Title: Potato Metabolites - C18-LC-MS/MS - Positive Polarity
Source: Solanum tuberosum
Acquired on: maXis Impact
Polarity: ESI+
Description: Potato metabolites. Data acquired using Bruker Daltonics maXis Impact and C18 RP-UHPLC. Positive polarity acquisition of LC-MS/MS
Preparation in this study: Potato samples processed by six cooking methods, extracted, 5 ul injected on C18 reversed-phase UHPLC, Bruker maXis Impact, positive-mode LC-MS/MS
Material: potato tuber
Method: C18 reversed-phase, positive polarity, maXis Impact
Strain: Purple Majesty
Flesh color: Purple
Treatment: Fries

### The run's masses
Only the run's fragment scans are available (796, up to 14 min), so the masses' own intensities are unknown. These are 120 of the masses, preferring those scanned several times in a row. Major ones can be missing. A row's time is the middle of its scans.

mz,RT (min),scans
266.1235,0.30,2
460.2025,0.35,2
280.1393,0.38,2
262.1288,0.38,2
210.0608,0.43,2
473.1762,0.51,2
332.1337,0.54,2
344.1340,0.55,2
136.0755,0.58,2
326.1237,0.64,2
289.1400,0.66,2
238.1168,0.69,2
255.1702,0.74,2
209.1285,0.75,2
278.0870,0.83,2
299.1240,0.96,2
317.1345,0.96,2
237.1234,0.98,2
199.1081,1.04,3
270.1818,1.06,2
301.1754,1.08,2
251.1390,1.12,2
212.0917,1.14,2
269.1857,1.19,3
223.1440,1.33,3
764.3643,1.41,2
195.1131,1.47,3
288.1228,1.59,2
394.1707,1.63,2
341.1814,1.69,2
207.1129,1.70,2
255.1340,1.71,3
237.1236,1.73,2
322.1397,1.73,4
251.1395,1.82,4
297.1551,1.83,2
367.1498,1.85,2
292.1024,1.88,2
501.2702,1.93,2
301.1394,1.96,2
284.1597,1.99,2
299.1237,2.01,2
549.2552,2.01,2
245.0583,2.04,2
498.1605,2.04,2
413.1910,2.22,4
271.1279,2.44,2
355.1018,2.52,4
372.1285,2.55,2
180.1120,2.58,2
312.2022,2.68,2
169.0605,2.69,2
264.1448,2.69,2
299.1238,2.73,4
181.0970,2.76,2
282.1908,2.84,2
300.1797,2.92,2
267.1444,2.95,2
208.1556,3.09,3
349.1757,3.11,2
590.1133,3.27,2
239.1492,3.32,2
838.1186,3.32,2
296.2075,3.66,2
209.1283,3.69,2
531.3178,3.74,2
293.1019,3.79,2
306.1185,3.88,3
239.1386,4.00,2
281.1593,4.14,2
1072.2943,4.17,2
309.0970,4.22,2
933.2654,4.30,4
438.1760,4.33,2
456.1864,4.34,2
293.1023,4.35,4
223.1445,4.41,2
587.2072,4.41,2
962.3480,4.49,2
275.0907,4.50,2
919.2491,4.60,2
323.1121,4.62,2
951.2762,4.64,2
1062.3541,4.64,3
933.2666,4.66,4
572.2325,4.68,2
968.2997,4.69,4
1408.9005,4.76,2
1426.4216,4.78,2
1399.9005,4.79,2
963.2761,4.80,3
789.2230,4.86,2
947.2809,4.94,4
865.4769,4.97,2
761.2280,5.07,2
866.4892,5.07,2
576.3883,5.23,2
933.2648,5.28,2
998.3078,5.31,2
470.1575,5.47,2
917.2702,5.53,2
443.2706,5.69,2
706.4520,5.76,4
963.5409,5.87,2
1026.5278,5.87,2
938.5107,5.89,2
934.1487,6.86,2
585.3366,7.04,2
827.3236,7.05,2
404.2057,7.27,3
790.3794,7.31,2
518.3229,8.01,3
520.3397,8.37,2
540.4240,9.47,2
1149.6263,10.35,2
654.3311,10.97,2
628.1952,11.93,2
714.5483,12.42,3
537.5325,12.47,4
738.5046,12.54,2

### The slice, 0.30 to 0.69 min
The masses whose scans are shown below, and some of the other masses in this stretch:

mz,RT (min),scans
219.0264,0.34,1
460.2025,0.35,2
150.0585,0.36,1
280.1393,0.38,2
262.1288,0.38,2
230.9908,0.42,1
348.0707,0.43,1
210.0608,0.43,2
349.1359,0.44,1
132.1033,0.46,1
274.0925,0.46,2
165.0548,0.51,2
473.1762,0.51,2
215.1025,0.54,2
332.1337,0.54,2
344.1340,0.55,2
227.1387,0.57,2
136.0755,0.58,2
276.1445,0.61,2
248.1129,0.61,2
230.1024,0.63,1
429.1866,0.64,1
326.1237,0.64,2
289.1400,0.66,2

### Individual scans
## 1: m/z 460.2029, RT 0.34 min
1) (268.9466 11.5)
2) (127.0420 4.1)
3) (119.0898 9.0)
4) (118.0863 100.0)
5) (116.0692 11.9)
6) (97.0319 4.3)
Best ion formula, uncertain: C17H34NO13+. This scan alone may not settle the call.

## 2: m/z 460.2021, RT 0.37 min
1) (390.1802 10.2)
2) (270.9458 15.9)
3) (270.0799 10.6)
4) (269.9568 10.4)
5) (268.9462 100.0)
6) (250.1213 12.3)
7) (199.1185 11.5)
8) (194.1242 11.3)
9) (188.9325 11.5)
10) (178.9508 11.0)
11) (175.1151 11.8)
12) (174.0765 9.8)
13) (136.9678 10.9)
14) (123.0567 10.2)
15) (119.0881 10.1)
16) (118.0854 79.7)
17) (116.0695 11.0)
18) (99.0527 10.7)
Best ion formula, uncertain: C17H34NO13+. This scan alone may not settle the call. Some main peaks are unassigned, so the spectrum may be mixed.

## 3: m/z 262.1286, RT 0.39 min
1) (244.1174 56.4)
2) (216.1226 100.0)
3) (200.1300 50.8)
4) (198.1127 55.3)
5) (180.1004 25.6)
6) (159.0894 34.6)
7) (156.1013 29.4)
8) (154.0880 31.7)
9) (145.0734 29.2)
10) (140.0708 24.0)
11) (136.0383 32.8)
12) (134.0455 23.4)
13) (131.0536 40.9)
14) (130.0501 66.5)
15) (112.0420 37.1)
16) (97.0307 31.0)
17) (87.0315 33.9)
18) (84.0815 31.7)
Best ion formula, uncertain: C11H20NO6+.

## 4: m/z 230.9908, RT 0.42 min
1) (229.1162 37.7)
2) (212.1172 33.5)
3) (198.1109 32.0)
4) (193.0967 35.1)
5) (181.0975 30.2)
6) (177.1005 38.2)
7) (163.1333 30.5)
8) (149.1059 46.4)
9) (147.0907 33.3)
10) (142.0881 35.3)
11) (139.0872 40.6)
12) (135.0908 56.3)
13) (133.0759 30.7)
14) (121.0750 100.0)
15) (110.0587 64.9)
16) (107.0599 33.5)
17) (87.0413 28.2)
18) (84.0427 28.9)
No confident match or formula.

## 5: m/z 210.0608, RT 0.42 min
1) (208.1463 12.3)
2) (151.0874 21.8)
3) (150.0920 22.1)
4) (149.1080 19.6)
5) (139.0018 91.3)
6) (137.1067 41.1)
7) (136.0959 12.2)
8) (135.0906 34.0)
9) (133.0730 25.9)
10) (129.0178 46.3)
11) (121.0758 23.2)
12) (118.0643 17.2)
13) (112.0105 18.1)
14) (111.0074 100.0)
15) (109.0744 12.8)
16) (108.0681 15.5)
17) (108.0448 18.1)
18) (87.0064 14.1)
Ion formula C6H12NO7+; adduct and structure open. This scan alone may not settle the call.

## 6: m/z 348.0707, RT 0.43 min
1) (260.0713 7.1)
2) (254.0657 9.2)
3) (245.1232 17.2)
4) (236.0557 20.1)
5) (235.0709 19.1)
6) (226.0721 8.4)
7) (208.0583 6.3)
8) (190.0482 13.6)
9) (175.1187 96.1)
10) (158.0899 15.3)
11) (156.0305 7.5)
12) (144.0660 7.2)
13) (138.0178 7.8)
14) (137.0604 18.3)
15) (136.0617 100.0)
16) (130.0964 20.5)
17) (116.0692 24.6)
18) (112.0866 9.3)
[M+H]+ of C10H14N5O7P; probably adenosine 5'-monophosphate, Nc1ncnc2c1ncn2C1OC(COP(=O)(O)O)C(O)C1O or a near isomer.
Peak assignments:
m/z 144.0660 C6H10NO3+
m/z 138.0178 C6H4NO3+
m/z 136.0617 C5H6N5+
m/z 130.0964 C5H12N3O+
m/z 112.0866 C5H10N3+
Chance of each structure for C10H14N5O7P [M+H]+:
adenosine 5'-monophosphate, Nc1ncnc2c1ncn2C1OC(COP(=O)(O)O)C(O)C1O (0.14)
2'-Adenylic acid, Nc1ncnc2c1ncn2C1OC(CO)C(O)C1OP(=O)(O)O (0.05)
Nc1ncnc2c1ncn2C1(O)OCC(OCP(=O)(O)O)C1O (0.04)
3'-AMP, Nc1ncnc2c1ncn2C1OC(CO)C(OP(=O)(O)O)C1O (0.03)
other (0.74)

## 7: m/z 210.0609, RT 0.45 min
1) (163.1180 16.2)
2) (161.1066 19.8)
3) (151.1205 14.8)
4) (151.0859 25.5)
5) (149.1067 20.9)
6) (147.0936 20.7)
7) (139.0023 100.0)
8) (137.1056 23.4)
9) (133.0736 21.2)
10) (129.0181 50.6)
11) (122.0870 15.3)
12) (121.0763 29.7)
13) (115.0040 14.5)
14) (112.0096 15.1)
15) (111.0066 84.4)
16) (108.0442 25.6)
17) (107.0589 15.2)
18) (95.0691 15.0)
Best ion formula, uncertain: C6H12NO7+.

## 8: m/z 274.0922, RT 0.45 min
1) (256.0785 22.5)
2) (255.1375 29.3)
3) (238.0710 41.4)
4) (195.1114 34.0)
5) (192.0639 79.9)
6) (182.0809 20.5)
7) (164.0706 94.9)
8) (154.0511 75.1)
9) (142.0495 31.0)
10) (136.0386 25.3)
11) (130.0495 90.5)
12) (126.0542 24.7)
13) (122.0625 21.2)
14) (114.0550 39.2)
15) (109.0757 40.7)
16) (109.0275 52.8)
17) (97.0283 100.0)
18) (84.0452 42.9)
Likely formula C11H15NO7 ([M+H]+, ion C11H16NO7+).

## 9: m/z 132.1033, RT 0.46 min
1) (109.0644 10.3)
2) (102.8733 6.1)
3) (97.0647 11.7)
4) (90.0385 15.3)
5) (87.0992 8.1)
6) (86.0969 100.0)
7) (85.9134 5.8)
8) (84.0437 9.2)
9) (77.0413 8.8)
Precursor loses CH2O2 to 86.0969. By mass alone: 86.0969 C5H12N+.

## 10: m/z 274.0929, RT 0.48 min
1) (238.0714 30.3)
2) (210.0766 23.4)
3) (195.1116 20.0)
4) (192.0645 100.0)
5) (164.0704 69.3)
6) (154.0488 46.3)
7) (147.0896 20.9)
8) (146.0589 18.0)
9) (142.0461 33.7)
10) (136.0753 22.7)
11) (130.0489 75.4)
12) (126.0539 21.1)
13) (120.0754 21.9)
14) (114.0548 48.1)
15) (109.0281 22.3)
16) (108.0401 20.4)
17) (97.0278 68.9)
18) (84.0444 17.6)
Likely formula C11H15NO7 ([M+H]+, ion C11H16NO7+). Class: Carboxylic acids and derivatives.
Peak assignments:
m/z 238.0714 C11H12NO5+
m/z 210.0766 C10H12NO4+
m/z 192.0645 C10H10NO3+
m/z 164.0704 C9H10NO2+
m/z 154.0488 C7H8NO3+
m/z 146.0589 C9H8NO+
m/z 136.0753 C8H10NO+
m/z 130.0489 C5H8NO3+
m/z 126.0539 C6H8NO2+
m/z 114.0548 C5H8NO2+
m/z 109.0281 C6H5O2+
m/z 97.0278 C5H5O2+
m/z 84.0444 C4H6NO+
Chance of each structure for C11H17NO8 [M+H-H2O]+:
O=C(O)C1CCC(=O)N1CC1(O)OCC(O)C(O)C1O (0.08)
N-Fructosyl pyroglutamate, O=C(O)C1CCC(=O)N1CC1(O)OC(CO)C(O)C1O (0.07)
other (0.85)

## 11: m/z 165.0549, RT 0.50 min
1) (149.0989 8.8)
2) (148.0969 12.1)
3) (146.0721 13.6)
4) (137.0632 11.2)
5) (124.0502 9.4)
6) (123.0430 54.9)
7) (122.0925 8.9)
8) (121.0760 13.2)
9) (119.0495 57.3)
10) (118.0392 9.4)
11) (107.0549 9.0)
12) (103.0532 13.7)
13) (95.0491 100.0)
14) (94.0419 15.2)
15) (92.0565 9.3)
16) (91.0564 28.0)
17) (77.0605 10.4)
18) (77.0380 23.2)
Ion formula C9H9O3+; adduct and structure open. This scan alone may not settle the call.
Peak assignments:
m/z 123.0430 C7H7O2+
m/z 119.0495 C8H7O+
m/z 103.0532 C8H7+
m/z 95.0491 C6H7O+
m/z 94.0419 C6H6O+•
m/z 77.0380 C6H5+

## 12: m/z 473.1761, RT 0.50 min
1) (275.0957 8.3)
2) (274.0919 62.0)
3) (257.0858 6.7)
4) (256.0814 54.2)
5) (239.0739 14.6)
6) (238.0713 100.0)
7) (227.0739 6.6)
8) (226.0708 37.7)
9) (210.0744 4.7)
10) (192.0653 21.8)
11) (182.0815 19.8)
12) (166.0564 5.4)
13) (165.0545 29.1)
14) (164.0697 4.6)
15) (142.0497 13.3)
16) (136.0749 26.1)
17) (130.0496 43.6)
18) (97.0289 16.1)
Best ion formula, uncertain: C20H29N2O11+. Class: Carboxylic acids and derivatives.
Peak assignments:
m/z 274.0919 C11H16NO7+
m/z 256.0814 C11H14NO6+
m/z 238.0713 C11H12NO5+
m/z 226.0708 C10H12NO5+
m/z 192.0653 C10H10NO3+
m/z 182.0815 C9H12NO3+
m/z 165.0545 C9H9O3+
m/z 164.0697 C9H10NO2+
m/z 142.0497 C6H8NO3+
m/z 136.0749 C8H10NO+
m/z 130.0496 C5H8NO3+
m/z 97.0289 C5H5O2+

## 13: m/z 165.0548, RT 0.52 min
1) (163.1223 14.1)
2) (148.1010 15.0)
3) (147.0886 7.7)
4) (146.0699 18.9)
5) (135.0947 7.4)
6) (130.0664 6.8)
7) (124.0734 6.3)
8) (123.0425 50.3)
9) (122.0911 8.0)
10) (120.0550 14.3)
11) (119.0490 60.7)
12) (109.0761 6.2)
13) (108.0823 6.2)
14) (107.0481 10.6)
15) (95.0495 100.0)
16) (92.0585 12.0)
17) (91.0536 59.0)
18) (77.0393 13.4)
Ion formula C9H9O3+; adduct and structure open. This scan alone may not settle the call.
Peak assignments:
m/z 119.0490 C8H7O+
m/z 107.0481 C7H7O+
m/z 95.0495 C6H7O+
m/z 91.0536 C7H7+
m/z 77.0393 C6H5+

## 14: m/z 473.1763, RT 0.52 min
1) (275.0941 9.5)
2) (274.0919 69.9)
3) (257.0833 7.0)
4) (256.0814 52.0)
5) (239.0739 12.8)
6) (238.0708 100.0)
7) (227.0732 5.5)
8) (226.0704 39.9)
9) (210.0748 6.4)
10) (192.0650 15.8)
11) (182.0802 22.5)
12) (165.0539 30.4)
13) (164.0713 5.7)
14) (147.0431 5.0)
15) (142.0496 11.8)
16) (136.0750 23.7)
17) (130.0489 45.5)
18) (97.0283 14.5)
Best ion formula, uncertain: C20H29N2O11+. Class: Carboxylic acids and derivatives.
Peak assignments:
m/z 274.0919 C11H16NO7+
m/z 256.0814 C11H14NO6+
m/z 238.0708 C11H12NO5+
m/z 226.0704 C10H12NO5+
m/z 210.0748 C10H12NO4+
m/z 192.0650 C10H10NO3+
m/z 182.0802 C9H12NO3+
m/z 165.0539 C9H9O3+
m/z 147.0431 C9H7O2+
m/z 142.0496 C6H8NO3+
m/z 136.0750 C8H10NO+
m/z 130.0489 C5H8NO3+
m/z 97.0283 C5H5O2+

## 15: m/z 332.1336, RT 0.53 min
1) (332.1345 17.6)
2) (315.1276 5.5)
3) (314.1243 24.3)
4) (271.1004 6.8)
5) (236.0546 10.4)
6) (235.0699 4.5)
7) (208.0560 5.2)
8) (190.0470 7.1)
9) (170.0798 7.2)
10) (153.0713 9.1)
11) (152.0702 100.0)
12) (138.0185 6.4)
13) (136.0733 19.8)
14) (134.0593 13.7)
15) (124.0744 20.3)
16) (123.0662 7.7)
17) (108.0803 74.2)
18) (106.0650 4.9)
[M+H]+ of C14H21NO8; a weak lead is Pyridoxine + O-Hex, Cc1ncc(COC2OC(CO)C(O)C(O)C2O)c(CO)c1O or something close to it. Class: Pyridines and derivatives.
Peak assignments:
m/z 332.1345 precursor
m/z 314.1243 C14H20NO7+
m/z 236.0546 C11H10NO5+
m/z 152.0702 C8H10NO2+
m/z 138.0185 C6H4NO3+
m/z 134.0593 C8H8NO+
m/z 124.0744 C7H10NO+
m/z 108.0803 C7H10N+
m/z 106.0650 C7H8N+
Chance of each structure for C14H21NO8 [M+H]+:
Pyridoxine + O-Hex, Cc1ncc(COC2OC(CO)C(O)C(O)C2O)c(CO)c1O (0.23)
Cc1ncc(COCC2OC(O)C(O)C(O)C2O)c(CO)c1O (0.06)
Cc1ncc(COC2(CO)OC(CO)C(O)C2O)c(CO)c1O (0.04)
other (0.67)

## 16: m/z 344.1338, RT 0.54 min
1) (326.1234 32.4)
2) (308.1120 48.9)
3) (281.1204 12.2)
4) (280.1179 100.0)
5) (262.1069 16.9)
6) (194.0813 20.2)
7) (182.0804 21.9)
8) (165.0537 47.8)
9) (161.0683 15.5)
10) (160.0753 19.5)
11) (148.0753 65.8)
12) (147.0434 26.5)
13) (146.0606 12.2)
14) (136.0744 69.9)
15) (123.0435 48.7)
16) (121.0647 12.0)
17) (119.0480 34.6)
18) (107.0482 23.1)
[M+H]+ of C15H21NO8; probably N-Fructosyl tyrosine, O=C(O)C(Cc1ccc(O)cc1)NCC1(O)OC(CO)C(O)C1O or a near isomer. Class: Carboxylic acids and derivatives.
Peak assignments:
m/z 326.1234 C15H20NO7+
m/z 308.1120 C15H18NO6+
m/z 280.1179 C14H18NO5+
m/z 262.1069 C14H16NO4+
m/z 194.0813 C10H12NO3+
m/z 182.0804 C9H12NO3+
m/z 165.0537 C9H9O3+
m/z 160.0753 C10H10NO+
m/z 148.0753 C9H10NO+
m/z 147.0434 C9H7O2+
m/z 146.0606 C9H8NO+
m/z 136.0744 C8H10NO+
m/z 123.0435 C7H7O2+
m/z 121.0647 C8H9O+
m/z 119.0480 C8H7O+
m/z 107.0482 C7H7O+
Chance of each structure for C15H21NO8 [M+H]+:
N-(1-deoxy-fructopyranos-1-yl)-tyrosine betaine, O=C(O)C(Cc1ccc(O)cc1)NCC1(O)OCC(O)C(O)C1O (0.16)
N-Fructosyl tyrosine, O=C(O)C(Cc1ccc(O)cc1)NCC1(O)OC(CO)C(O)C1O (0.16)
O=C(O)C(Cc1ccc(O)cc1)NCC(=O)C(O)C(O)C(O)CO (0.04)
other (0.64)

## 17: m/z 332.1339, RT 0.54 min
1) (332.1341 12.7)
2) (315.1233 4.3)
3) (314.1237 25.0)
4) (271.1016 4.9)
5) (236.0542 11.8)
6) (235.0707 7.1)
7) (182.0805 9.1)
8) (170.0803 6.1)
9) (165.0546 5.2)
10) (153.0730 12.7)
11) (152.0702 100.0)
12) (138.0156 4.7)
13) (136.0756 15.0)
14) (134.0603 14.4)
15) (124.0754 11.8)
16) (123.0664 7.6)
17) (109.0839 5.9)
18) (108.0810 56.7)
[M+H]+ of C14H21NO8; a weak lead is Pyridoxine + O-Hex, Cc1ncc(COC2OC(CO)C(O)C(O)C2O)c(CO)c1O or something close to it. Class: Pyridines and derivatives.
Peak assignments:
m/z 332.1341 precursor
m/z 314.1237 C14H20NO7+
m/z 236.0542 C11H10NO5+
m/z 182.0805 C9H12NO3+
m/z 170.0803 C8H12NO3+
m/z 165.0546 C9H9O3+
m/z 152.0702 C8H10NO2+
m/z 136.0756 C8H10NO+
m/z 134.0603 C8H8NO+
m/z 124.0754 C7H10NO+
m/z 108.0810 C7H10N+
Chance of each structure for C14H21NO8 [M+H]+:
Pyridoxine + O-Hex, Cc1ncc(COC2OC(CO)C(O)C(O)C2O)c(CO)c1O (0.23)
Cc1ncc(COCC2OC(O)C(O)C(O)C2O)c(CO)c1O (0.06)
Cc1ncc(COC2(CO)OC(CO)C(O)C2O)c(CO)c1O (0.04)
other (0.67)

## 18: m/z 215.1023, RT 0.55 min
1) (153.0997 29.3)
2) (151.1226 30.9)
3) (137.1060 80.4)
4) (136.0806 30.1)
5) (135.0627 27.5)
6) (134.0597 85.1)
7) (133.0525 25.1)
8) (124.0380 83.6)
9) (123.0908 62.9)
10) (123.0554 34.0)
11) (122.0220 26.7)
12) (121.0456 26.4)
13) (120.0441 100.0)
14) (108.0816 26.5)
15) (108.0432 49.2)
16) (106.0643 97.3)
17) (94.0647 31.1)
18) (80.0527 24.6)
Best ion formula, uncertain: C9H15N2O4+. This scan alone may not settle the call.
Peak assignments:
m/z 137.1060 C8H13N2+
m/z 134.0597 C8H8NO+
m/z 133.0525 C8H7NO+•
m/z 123.0908 C7H11N2+
m/z 123.0554 C6H7N2O+
m/z 120.0441 C7H6NO+
m/z 108.0432 C6H6NO+
m/z 106.0643 C7H8N+
m/z 94.0647 C6H8N+

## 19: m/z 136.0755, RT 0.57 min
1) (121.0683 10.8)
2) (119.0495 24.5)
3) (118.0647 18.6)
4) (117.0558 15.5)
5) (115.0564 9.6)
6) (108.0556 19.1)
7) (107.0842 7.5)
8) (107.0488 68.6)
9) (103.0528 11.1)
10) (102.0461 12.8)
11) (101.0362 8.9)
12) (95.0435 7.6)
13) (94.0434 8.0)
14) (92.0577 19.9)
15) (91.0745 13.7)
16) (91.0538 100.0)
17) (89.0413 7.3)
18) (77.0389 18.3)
Ion formula C8H10NO+; adduct and structure open. This scan alone may not settle the call.
Peak assignments:
m/z 119.0495 C8H7O+
m/z 118.0647 C8H8N+
m/z 107.0488 C7H7O+
m/z 102.0461 C8H6+•
m/z 91.0538 C7H7+
m/z 77.0389 C6H5+

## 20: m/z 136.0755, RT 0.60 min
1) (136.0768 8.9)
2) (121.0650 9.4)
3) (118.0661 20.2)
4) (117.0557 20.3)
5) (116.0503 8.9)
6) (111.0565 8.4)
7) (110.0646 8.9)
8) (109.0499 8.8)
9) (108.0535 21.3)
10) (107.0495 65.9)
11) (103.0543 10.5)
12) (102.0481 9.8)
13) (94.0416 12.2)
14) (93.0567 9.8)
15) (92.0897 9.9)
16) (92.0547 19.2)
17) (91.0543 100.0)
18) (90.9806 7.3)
Ion formula C8H10NO+; adduct and structure open. This scan alone may not settle the call.
Peak assignments:
m/z 136.0768 precursor
m/z 107.0495 C7H7O+
m/z 94.0416 C6H6O+•
m/z 91.0543 C7H7+

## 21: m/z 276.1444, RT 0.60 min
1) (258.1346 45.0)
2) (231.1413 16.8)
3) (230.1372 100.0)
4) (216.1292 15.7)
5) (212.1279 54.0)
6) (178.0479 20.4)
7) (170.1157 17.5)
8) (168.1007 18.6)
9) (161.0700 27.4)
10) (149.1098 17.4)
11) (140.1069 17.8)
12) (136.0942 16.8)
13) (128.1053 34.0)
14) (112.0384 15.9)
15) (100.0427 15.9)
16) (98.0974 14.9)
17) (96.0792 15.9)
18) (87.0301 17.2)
Ion formula C12H22NO6+; adduct and structure open.

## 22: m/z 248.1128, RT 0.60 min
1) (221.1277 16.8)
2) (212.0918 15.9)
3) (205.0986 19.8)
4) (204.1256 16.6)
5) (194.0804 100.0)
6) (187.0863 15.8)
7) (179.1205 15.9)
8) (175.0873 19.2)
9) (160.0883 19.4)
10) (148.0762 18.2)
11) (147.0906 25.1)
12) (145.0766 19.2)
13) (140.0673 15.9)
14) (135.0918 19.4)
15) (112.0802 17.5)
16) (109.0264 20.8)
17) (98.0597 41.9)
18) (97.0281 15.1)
Best ion formula, uncertain: C10H18NO6+. Some main peaks are unassigned, so the spectrum may be mixed.

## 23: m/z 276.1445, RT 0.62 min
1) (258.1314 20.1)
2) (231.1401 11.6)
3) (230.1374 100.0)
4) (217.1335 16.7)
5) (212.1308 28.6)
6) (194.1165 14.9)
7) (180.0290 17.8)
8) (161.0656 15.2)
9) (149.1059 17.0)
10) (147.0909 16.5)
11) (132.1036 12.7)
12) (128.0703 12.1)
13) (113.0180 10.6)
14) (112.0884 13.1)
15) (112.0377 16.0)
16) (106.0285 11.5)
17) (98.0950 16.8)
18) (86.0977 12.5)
Ion formula C12H22NO6+; adduct and structure open.

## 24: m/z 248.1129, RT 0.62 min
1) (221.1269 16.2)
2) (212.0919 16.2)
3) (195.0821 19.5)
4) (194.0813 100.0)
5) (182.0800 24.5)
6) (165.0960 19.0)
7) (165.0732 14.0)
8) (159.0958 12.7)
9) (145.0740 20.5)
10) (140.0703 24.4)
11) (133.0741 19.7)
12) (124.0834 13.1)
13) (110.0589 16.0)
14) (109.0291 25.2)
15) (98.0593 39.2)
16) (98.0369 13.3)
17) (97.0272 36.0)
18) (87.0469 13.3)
Best ion formula, uncertain: C10H18NO6+.
Peak assignments:
m/z 212.0919 C10H14NO4+
m/z 194.0813 C10H12NO3+
m/z 182.0800 C9H12NO3+
m/z 140.0703 C7H10NO2+
m/z 110.0589 C6H8NO+
m/z 109.0291 C6H5O2+
m/z 98.0593 C5H8NO+
Chance of each structure for C10H17NO6 [M+H]+:
Linamarin, CC(C)(C#N)OC1OC(CO)C(O)C(O)C1O (0.12)
CC=CC(=O)NC1C(O)OC(CO)C(O)C1O (in silico) (0.04)
other (0.84)

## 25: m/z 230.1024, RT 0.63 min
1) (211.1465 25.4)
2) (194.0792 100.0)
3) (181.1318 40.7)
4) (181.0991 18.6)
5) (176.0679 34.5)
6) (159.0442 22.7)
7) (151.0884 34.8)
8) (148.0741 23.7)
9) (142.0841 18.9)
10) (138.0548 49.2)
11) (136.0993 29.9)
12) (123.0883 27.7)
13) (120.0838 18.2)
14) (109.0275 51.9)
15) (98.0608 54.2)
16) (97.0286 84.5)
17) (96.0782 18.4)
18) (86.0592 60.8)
Best ion formula, uncertain: C10H16NO5+.

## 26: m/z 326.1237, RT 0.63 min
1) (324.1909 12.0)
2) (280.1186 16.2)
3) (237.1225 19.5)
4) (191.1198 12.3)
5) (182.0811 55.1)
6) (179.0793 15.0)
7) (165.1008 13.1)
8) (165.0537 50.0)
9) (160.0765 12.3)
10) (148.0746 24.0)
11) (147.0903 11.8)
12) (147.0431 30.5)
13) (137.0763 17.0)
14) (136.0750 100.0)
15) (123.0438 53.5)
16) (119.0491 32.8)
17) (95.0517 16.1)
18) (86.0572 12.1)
Likely formula C15H19NO7 ([M+H]+, ion C15H20NO7+). Class: Carboxylic acids and derivatives.
Peak assignments:
m/z 280.1186 C14H18NO5+
m/z 182.0811 C9H12NO3+
m/z 165.0537 C9H9O3+
m/z 148.0746 C9H10NO+
m/z 147.0431 C9H7O2+
m/z 136.0750 C8H10NO+
m/z 123.0438 C7H7O2+
m/z 119.0491 C8H7O+

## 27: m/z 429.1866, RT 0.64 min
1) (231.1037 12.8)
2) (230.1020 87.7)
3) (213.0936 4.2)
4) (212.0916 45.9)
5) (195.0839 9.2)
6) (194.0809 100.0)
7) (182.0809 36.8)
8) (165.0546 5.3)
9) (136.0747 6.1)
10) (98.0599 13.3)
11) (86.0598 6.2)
By mass alone: 98.0599 C5H8NO+, 86.0598 C4H8NO+.

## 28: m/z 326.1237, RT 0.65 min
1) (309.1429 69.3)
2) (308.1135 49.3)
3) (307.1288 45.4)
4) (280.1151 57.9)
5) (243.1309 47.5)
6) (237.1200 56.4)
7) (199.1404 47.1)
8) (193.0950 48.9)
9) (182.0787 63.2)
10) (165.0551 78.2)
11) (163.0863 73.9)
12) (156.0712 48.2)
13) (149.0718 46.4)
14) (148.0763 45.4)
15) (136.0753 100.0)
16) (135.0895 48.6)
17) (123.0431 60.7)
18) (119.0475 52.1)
Best ion formula, uncertain: C15H20NO7+.

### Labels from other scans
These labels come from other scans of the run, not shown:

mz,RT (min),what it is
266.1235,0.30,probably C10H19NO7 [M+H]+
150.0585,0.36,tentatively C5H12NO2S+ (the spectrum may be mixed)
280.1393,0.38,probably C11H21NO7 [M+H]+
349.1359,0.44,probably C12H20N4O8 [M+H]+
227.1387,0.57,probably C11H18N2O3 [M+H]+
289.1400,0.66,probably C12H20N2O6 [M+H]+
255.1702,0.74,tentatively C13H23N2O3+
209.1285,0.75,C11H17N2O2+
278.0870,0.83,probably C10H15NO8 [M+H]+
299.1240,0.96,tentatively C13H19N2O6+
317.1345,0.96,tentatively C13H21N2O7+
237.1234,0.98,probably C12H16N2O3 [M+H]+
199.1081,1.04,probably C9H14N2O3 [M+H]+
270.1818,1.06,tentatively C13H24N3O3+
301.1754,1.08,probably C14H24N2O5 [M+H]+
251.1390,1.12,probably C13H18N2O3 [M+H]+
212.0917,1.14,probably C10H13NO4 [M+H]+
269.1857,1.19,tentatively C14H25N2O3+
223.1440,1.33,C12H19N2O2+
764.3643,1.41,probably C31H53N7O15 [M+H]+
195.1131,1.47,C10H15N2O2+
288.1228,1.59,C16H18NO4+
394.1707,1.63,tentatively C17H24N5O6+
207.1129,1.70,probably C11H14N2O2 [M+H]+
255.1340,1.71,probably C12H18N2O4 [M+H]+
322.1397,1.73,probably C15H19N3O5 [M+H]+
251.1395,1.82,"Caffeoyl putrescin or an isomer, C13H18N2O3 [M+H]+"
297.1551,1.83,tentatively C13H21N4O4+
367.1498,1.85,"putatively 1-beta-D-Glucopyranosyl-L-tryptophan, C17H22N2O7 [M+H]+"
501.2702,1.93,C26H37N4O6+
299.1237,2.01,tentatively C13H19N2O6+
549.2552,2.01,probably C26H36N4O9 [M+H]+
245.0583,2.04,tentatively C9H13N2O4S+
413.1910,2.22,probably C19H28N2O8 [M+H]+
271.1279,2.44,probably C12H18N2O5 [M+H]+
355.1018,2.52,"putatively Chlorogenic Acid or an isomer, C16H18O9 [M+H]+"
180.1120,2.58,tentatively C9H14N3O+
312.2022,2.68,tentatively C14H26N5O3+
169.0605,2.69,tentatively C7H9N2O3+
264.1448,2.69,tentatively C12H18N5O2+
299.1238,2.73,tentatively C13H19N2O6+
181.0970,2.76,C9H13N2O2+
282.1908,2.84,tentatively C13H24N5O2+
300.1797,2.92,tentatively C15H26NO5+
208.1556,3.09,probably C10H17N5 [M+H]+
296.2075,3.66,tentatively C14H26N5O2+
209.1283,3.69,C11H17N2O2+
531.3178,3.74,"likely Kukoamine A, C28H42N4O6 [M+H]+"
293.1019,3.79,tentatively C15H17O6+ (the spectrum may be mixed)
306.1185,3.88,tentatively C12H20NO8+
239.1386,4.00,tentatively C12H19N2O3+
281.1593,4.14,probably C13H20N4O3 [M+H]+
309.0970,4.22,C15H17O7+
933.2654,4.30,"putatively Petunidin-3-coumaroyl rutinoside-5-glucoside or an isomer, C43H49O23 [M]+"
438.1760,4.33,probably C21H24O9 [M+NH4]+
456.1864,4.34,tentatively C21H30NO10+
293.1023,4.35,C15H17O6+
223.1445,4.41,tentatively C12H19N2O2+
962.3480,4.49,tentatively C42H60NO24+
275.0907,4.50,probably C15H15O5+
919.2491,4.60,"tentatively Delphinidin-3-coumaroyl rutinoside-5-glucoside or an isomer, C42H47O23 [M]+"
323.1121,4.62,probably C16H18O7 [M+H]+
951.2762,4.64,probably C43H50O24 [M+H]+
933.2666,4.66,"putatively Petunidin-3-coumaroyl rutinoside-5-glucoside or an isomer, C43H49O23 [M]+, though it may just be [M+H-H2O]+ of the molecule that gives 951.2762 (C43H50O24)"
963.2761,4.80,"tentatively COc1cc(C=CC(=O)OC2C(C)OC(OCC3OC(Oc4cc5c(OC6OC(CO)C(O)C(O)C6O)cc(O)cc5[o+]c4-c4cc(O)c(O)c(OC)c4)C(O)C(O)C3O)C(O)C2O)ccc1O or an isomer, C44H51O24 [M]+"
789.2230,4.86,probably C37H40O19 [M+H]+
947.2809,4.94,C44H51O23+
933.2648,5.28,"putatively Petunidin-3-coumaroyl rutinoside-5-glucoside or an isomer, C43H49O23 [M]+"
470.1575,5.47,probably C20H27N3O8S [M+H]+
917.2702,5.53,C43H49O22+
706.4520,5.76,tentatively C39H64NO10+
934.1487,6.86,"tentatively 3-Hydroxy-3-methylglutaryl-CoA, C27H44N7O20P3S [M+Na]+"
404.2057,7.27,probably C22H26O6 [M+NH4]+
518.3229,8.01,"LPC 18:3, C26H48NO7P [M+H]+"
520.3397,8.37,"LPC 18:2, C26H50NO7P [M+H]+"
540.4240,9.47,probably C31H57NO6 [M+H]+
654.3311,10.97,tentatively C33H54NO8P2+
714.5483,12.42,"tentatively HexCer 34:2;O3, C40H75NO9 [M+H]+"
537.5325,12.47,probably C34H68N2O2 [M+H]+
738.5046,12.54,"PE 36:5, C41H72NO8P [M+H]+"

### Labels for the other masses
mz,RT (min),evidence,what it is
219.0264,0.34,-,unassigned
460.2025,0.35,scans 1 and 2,tentatively C17H34NO13+
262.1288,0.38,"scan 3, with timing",probably [M+H-H2O]+ of the molecule that gives 280.1393 (C11H21NO7)
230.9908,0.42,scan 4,unassigned
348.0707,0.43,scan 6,"likely adenosine 5'-monophosphate or an isomer, C10H14N5O7P [M+H]+"
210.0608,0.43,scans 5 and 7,probably C6H12NO7+
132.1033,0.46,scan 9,unassigned
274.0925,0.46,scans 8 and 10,probably C11H15NO7 [M+H]+
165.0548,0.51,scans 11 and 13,probably C9H9O3+
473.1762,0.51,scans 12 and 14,tentatively C20H29N2O11+
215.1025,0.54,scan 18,tentatively C9H15N2O4+
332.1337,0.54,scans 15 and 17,"tentatively Pyridoxine + O-Hex or an isomer, C14H21NO8 [M+H]+"
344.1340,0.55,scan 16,"likely N-Fructosyl tyrosine or an isomer, C15H21NO8 [M+H]+"
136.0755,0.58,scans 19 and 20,probably C8H10NO+
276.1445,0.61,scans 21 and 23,probably C12H22NO6+
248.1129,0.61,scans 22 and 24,tentatively C10H18NO6+ (the spectrum may be mixed)
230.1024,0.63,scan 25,tentatively C10H16NO5+
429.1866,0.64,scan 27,unassigned
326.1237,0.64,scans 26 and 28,probably C15H19NO7 [M+H]+
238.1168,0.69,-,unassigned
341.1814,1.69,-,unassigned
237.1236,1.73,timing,probably [M+H-H2O]+ of the molecule that gives 255.1340 (C12H18N2O4)
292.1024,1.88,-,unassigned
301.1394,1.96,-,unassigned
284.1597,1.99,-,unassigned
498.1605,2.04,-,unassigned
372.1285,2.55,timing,probably [M+NH4]+ of the molecule that gives 355.1018 (putatively Chlorogenic Acid or an isomer)
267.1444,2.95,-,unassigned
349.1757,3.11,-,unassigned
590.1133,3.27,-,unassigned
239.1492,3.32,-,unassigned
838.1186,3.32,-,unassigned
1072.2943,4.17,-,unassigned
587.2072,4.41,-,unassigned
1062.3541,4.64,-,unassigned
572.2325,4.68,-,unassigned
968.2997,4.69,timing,probably [M+NH4]+ of the molecule that gives 951.2762 (C43H50O24)
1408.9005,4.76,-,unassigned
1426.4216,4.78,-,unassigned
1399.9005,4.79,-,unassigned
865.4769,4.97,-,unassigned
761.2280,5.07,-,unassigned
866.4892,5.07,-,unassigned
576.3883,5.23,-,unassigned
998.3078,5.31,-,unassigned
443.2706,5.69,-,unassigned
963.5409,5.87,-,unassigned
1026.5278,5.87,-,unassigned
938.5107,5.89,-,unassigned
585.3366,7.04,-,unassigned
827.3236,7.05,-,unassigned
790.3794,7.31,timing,probably [2M+NH4]+ of the molecule that gives 404.2057 (C22H26O6)
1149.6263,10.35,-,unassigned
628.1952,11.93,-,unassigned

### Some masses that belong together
- At 0.38 min, 2 masses probably come from one molecule, C11H21NO7: 280.1393 [M+H]+ and 262.1288 [M+H-H2O]+.
- At 1.71 min, 2 masses probably come from one molecule, C12H18N2O4: 255.1340 [M+H]+ and 237.1236 [M+H-H2O]+.
- At 2.52 min, 2 masses probably come from one molecule, putatively Chlorogenic Acid or an isomer (C16H18O9): 355.1018 [M+H]+ and 372.1285 [M+NH4]+.
- At 4.64 min, 2 masses probably come from one molecule, C43H50O24: 951.2762 [M+H]+ and 968.2997 [M+NH4]+.
- At 7.27 min, 2 masses probably come from one molecule, C22H26O6: 404.2057 [M+NH4]+ and 790.3794 [2M+NH4]+.